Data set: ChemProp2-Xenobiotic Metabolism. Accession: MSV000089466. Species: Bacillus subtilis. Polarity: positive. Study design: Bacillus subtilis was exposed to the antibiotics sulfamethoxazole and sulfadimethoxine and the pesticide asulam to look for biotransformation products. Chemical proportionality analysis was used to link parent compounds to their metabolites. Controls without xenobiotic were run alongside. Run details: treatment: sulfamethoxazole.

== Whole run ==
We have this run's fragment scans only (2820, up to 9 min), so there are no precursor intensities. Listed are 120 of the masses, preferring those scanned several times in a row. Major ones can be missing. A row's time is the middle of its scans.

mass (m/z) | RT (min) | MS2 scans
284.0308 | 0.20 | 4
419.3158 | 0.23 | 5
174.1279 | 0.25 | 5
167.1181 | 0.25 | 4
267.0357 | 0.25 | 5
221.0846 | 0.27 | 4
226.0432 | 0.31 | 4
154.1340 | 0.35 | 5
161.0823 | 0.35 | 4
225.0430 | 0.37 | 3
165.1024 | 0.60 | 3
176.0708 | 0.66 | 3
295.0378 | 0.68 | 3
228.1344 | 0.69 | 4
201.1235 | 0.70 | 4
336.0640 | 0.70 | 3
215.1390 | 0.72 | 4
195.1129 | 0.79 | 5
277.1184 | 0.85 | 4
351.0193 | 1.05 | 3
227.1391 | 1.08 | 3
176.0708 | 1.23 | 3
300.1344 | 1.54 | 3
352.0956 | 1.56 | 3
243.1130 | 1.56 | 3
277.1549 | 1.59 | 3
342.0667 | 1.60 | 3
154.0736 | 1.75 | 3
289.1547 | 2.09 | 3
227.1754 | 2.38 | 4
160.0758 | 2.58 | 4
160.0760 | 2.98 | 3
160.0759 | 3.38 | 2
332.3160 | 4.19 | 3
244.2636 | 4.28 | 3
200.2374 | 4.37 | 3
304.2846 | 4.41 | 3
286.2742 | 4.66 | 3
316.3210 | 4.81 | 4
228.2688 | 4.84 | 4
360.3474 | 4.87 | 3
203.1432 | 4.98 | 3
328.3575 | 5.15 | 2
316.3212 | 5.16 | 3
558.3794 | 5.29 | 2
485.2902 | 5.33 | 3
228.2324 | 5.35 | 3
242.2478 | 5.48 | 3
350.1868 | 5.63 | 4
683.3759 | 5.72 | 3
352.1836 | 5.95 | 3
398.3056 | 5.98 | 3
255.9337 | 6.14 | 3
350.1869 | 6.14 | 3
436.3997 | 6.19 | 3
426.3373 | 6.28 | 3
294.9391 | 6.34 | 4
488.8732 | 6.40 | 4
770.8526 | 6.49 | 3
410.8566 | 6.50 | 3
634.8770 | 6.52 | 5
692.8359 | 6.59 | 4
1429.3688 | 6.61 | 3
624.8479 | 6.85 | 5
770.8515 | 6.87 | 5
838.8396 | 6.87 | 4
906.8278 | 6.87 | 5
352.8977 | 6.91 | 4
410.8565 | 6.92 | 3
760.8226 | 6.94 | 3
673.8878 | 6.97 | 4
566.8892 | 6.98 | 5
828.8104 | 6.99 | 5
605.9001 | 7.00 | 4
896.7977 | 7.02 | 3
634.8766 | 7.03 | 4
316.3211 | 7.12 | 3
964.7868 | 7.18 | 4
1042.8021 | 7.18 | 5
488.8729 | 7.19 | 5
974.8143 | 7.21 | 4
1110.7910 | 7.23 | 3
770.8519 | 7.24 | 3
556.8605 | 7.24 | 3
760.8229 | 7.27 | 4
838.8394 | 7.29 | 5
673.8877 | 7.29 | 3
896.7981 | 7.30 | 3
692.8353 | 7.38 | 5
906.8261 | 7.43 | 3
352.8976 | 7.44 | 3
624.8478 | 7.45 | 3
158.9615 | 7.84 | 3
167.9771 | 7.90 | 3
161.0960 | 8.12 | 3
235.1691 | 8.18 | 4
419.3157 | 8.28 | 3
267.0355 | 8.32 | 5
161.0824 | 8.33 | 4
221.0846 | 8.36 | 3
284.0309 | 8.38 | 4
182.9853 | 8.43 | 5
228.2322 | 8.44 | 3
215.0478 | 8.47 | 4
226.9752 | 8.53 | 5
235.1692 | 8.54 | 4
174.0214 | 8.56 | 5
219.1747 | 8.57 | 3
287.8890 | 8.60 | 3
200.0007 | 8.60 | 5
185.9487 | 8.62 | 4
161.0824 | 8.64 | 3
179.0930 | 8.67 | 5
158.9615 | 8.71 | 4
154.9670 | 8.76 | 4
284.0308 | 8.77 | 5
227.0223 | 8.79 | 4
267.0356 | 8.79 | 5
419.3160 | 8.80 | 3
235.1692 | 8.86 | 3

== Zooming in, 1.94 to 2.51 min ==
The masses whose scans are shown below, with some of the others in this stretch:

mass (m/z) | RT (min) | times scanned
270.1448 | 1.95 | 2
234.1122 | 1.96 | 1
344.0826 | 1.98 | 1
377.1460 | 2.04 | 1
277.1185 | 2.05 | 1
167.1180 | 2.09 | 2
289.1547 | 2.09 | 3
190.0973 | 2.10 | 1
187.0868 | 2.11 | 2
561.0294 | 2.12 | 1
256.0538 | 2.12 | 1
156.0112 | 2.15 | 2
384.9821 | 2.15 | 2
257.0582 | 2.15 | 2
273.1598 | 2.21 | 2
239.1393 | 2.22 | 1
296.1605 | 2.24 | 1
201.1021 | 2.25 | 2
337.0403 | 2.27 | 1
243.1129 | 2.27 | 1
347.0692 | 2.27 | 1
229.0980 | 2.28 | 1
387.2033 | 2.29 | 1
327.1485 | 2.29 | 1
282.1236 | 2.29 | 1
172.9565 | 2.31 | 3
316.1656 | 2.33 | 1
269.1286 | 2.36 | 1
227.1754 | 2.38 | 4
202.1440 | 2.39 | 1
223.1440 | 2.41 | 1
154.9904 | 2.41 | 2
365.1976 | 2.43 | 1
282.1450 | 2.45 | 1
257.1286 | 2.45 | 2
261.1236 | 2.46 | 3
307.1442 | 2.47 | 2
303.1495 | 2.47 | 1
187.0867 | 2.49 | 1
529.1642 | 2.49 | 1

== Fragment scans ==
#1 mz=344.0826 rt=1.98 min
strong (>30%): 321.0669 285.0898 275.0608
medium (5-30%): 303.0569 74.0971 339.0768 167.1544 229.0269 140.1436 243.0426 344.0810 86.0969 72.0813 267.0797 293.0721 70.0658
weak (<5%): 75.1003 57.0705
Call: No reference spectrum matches. Formula: undetermined. Small ions: 140.1436 C9H18N+, 86.0969 C5H12N+, 72.0813 C4H10N+.

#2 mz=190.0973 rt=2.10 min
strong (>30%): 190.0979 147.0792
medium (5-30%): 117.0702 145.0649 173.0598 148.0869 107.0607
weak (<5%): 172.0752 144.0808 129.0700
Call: Likely formula C10H11N3O ([M+H]+, ion C10H12N3O+). Estimated probability 0.99.
Peak assignments: 107.0607 C6H7N2+ (C4H5NO lost) | 117.0702 C9H9+ (CH3N3O lost) | 147.0792 C8H9N3+• | 148.0869 C8H10N3+ (C2H2O lost) | 190.0979 precursor

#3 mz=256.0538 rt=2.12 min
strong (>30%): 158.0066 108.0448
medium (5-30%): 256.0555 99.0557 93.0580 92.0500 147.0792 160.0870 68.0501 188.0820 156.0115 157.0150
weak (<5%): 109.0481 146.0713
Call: Formula only (level 4): C13H9N3OS, [M+H]+.
Peak assignments: 92.0500 C6H6N+ | 108.0448 C6H6NO+ | 256.0555 precursor

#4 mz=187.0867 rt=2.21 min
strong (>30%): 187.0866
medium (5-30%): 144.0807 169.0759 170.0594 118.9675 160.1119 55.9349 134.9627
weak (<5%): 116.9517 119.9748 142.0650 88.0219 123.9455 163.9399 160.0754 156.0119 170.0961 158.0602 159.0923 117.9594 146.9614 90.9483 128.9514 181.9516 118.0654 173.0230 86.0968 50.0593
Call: Likely formula C11H10N2O ([M+H]+, ion C11H11N2O+).

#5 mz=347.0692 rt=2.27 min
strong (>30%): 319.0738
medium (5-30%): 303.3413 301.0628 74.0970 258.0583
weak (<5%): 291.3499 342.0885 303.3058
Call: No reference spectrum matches. Formula: undetermined. Neutral losses: CO to 319.0738. Small ions: 74.0970 C4H12N+.

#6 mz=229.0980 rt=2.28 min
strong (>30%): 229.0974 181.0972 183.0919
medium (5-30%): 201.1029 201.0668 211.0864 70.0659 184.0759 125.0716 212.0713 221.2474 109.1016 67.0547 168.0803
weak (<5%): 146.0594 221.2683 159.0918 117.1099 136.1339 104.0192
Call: Best ion formula, uncertain: C13H13N2O2+. A better scan would help confirm this. Estimated probability 0.74.
Ranked candidates for C13H12N2O2 [M+H]+: 0.17 N-(2-ethynylphenyl)-5-oxopyrrolidine-2-carboxamide, C#Cc1ccccc1NC(=O)C1CCC(=O)N1 | 0.08 3-(1H-indol-3-yl)piperidine-2,6-dione, O=C1CCC(c2c[nH]c3ccccc23)C(=O)N1 | 0.75 something else
Peak assignments: 67.0547 C5H7+ | 70.0659 C4H8N+ | 125.0716 C6H9N2O+ | 146.0594 C9H8NO+ (C4H5NO lost) | 159.0918 C10H11N2+ (C3H2O2 lost) | 168.0803 C12H10N+ (CH3NO2 lost) | 183.0919 C12H11N2+ (CH2O2 lost) | 184.0759 C12H10NO+ (CH3NO lost) | 201.0668 C11H9N2O2+ (C2H4 lost) | 201.1029 C12H13N2O+ (CO lost) | 211.0864 C13H11N2O+ (H2O lost) | 212.0713 C13H10NO2+ (NH3 lost) | 229.0974 precursor

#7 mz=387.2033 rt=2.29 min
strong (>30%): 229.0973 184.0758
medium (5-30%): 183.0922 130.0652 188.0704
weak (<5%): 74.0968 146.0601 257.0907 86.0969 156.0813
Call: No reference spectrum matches. Ranked ion formulas (unconfirmed): C20H27N4O4+ 0.56. The first would be C20H26N4O4 as [M+H]+. If C20H27N4O4+: assigned product ions: 229.0973 C13H13N2O2+, 188.0704 C11H10NO2+, 184.0758 C12H10NO+, 183.0922 C12H11N2+, 156.0813 C11H10N+, 146.0601 C9H8NO+, 130.0652 C9H8N+, 86.0969 C5H12N+, 74.0968 C4H12N+.

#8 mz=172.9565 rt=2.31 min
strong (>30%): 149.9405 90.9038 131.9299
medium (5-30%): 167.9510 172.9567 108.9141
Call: Likely inorganic or metal-containing ion. Estimated probability 0.80.

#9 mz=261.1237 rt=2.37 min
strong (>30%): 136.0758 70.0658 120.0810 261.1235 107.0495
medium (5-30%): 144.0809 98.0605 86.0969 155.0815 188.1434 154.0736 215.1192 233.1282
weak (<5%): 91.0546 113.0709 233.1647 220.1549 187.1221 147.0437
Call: Likely cyclo(tyrosyl-prolyl), O=C1NC(Cc2ccc(O)cc2)C(=O)N2CCCC12 or a close isomer (C14H16N2O3, [M+H]+). Estimated probability 0.89. Class: Carboxylic acids and derivatives.
Peak assignments: 70.0658 C4H8N+ | 86.0969 C5H12N+ | 91.0546 C7H7+ | 98.0605 C5H8NO+ | 107.0495 C7H7O+ | 113.0709 C5H9N2O+ | 120.0810 C8H10N+ | 136.0758 C8H10NO+ | 144.0809 C10H10N+ | 147.0437 C9H7O2+ | 155.0815 C7H11N2O2+ | 215.1192 C13H15N2O+ (CH2O2 lost) | 233.1282 C13H17N2O2+ (CO lost) | 261.1235 precursor

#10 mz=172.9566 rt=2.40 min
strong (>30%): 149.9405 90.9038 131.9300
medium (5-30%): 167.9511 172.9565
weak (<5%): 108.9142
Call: Likely inorganic or metal-containing ion. Estimated probability 0.80.

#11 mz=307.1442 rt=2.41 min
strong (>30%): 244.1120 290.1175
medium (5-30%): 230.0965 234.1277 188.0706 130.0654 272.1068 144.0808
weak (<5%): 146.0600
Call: Likely O=C(O)C1Cc2c([nH]c3ccccc23)C(Cc2ccccc2)N1 (C19H18N2O2, [M+H]+). Estimated probability 0.70.
Ranked candidates for C19H18N2O2 [M+H]+: 0.70 O=C(O)C1Cc2c([nH]c3ccccc23)C(Cc2ccccc2)N1 | 0.30 something else
Peak assignments: 130.0654 C9H8N+ indolylmethyl (quinolinium) | 144.0808 C10H10N+ | 146.0600 C9H8NO+ | 188.0706 C11H10NO2+ | 230.0965 C17H12N+ (C2H7NO2 lost) | 234.1277 C17H16N+ (C2H3NO2 lost) | 244.1120 C18H14N+ (CH5NO2 lost) | 272.1068 C19H14NO+ (H2O + NH3 lost) | 290.1175 C19H16NO2+ (NH3 lost)

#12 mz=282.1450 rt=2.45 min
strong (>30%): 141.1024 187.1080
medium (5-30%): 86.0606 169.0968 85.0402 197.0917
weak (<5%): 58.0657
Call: Likely formula C13H19N3O4 ([M+H]+, ion C13H20N3O4+). Estimated probability 0.89.
Ranked candidates for C13H19N3O4 [M+H]+: 0.16 CC(C)CC1NC(=O)N(CC(=O)N2CCCC2=O)C1=O (in silico) | 0.84 something else
Peak assignments: 58.0657 C3H8N+ | 85.0402 C3H5N2O+ | 86.0606 C4H8NO+ | 141.1024 C7H13N2O+ | 169.0968 C8H13N2O2+ | 187.1080 C8H15N2O3+ (C5H5NO lost) | 197.0917 C9H13N2O3+ (C4H7NO lost)

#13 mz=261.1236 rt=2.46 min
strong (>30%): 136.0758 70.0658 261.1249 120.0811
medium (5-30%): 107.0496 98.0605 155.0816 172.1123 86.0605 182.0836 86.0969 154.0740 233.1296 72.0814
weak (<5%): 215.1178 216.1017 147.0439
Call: Likely cyclo(tyrosyl-prolyl), O=C1NC(Cc2ccc(O)cc2)C(=O)N2CCCC12 or a close isomer (C14H16N2O3, [M+H]+). Estimated probability 0.85. Class: Carboxylic acids and derivatives.
Peak assignments: 70.0658 C4H8N+ | 72.0814 C4H10N+ | 86.0605 C4H8NO+ | 86.0969 C5H12N+ | 98.0605 C5H8NO+ | 107.0496 C7H7O+ | 120.0811 C8H10N+ | 136.0758 C8H10NO+ | 147.0439 C9H7O2+ | 155.0816 C7H11N2O2+ | 172.1123 C12H14N+ (C2H3NO3 lost) | 182.0836 C12H10N2+• | 215.1178 C13H15N2O+ (CH2O2 lost) | 216.1017 C13H14NO2+ (CH3NO lost) | 233.1296 C13H17N2O2+ (CO lost) | 261.1249 precursor

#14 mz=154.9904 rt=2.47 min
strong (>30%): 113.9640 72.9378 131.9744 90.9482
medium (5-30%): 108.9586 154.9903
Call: Likely inorganic or metal-containing ion. Estimated probability 0.80.

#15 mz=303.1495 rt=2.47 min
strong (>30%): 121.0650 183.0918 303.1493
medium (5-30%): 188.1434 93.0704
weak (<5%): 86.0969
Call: Formula only (level 4): C20H18N2O, [M+H]+.
Peak assignments: 93.0704 C7H9+ | 121.0650 C8H9O+ | 183.0918 C12H11N2+ | 303.1493 precursor

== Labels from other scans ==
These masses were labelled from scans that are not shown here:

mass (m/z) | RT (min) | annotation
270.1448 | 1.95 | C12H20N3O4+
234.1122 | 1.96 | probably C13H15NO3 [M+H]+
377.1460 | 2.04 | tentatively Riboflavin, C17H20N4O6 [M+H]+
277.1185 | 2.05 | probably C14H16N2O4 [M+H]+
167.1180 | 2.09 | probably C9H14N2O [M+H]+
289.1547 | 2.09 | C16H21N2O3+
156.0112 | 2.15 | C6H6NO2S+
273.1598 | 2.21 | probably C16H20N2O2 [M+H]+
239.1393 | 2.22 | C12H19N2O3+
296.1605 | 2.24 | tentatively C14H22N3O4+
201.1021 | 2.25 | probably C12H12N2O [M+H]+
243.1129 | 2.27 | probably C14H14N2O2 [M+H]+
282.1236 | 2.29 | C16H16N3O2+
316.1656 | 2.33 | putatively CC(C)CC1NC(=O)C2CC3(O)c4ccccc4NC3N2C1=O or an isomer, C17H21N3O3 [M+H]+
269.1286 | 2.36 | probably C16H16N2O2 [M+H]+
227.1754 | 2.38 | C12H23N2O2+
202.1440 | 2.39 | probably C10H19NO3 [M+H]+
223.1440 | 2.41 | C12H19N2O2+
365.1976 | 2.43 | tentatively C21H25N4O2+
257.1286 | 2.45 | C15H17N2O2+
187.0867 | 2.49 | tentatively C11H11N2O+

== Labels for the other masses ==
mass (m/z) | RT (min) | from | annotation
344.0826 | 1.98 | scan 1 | no label
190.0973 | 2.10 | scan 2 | probably C10H11N3O [M+H]+
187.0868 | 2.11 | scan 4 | probably C11H10N2O [M+H]+
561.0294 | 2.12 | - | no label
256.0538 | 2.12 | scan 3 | probably C13H9N3OS [M+H]+
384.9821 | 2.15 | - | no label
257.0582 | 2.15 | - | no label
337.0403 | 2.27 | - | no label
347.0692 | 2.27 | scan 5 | no label
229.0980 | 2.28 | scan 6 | tentatively C13H13N2O2+
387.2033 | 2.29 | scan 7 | no label
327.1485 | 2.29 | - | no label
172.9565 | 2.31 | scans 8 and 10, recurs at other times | probably an inorganic or metal-containing ion (perhaps background, or a peak's tail)
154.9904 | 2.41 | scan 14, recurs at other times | probably an inorganic or metal-containing ion (perhaps background, or a peak's tail)
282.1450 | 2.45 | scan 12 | probably C13H19N3O4 [M+H]+
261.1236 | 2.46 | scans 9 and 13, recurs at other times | likely cyclo(tyrosyl-prolyl) or an isomer, C14H16N2O3 [M+H]+ (perhaps background, or a peak's tail)
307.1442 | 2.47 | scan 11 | likely O=C(O)C1Cc2c([nH]c3ccccc23)C(Cc2ccccc2)N1, C19H18N2O2 [M+H]+
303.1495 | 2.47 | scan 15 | probably C20H18N2O [M+H]+
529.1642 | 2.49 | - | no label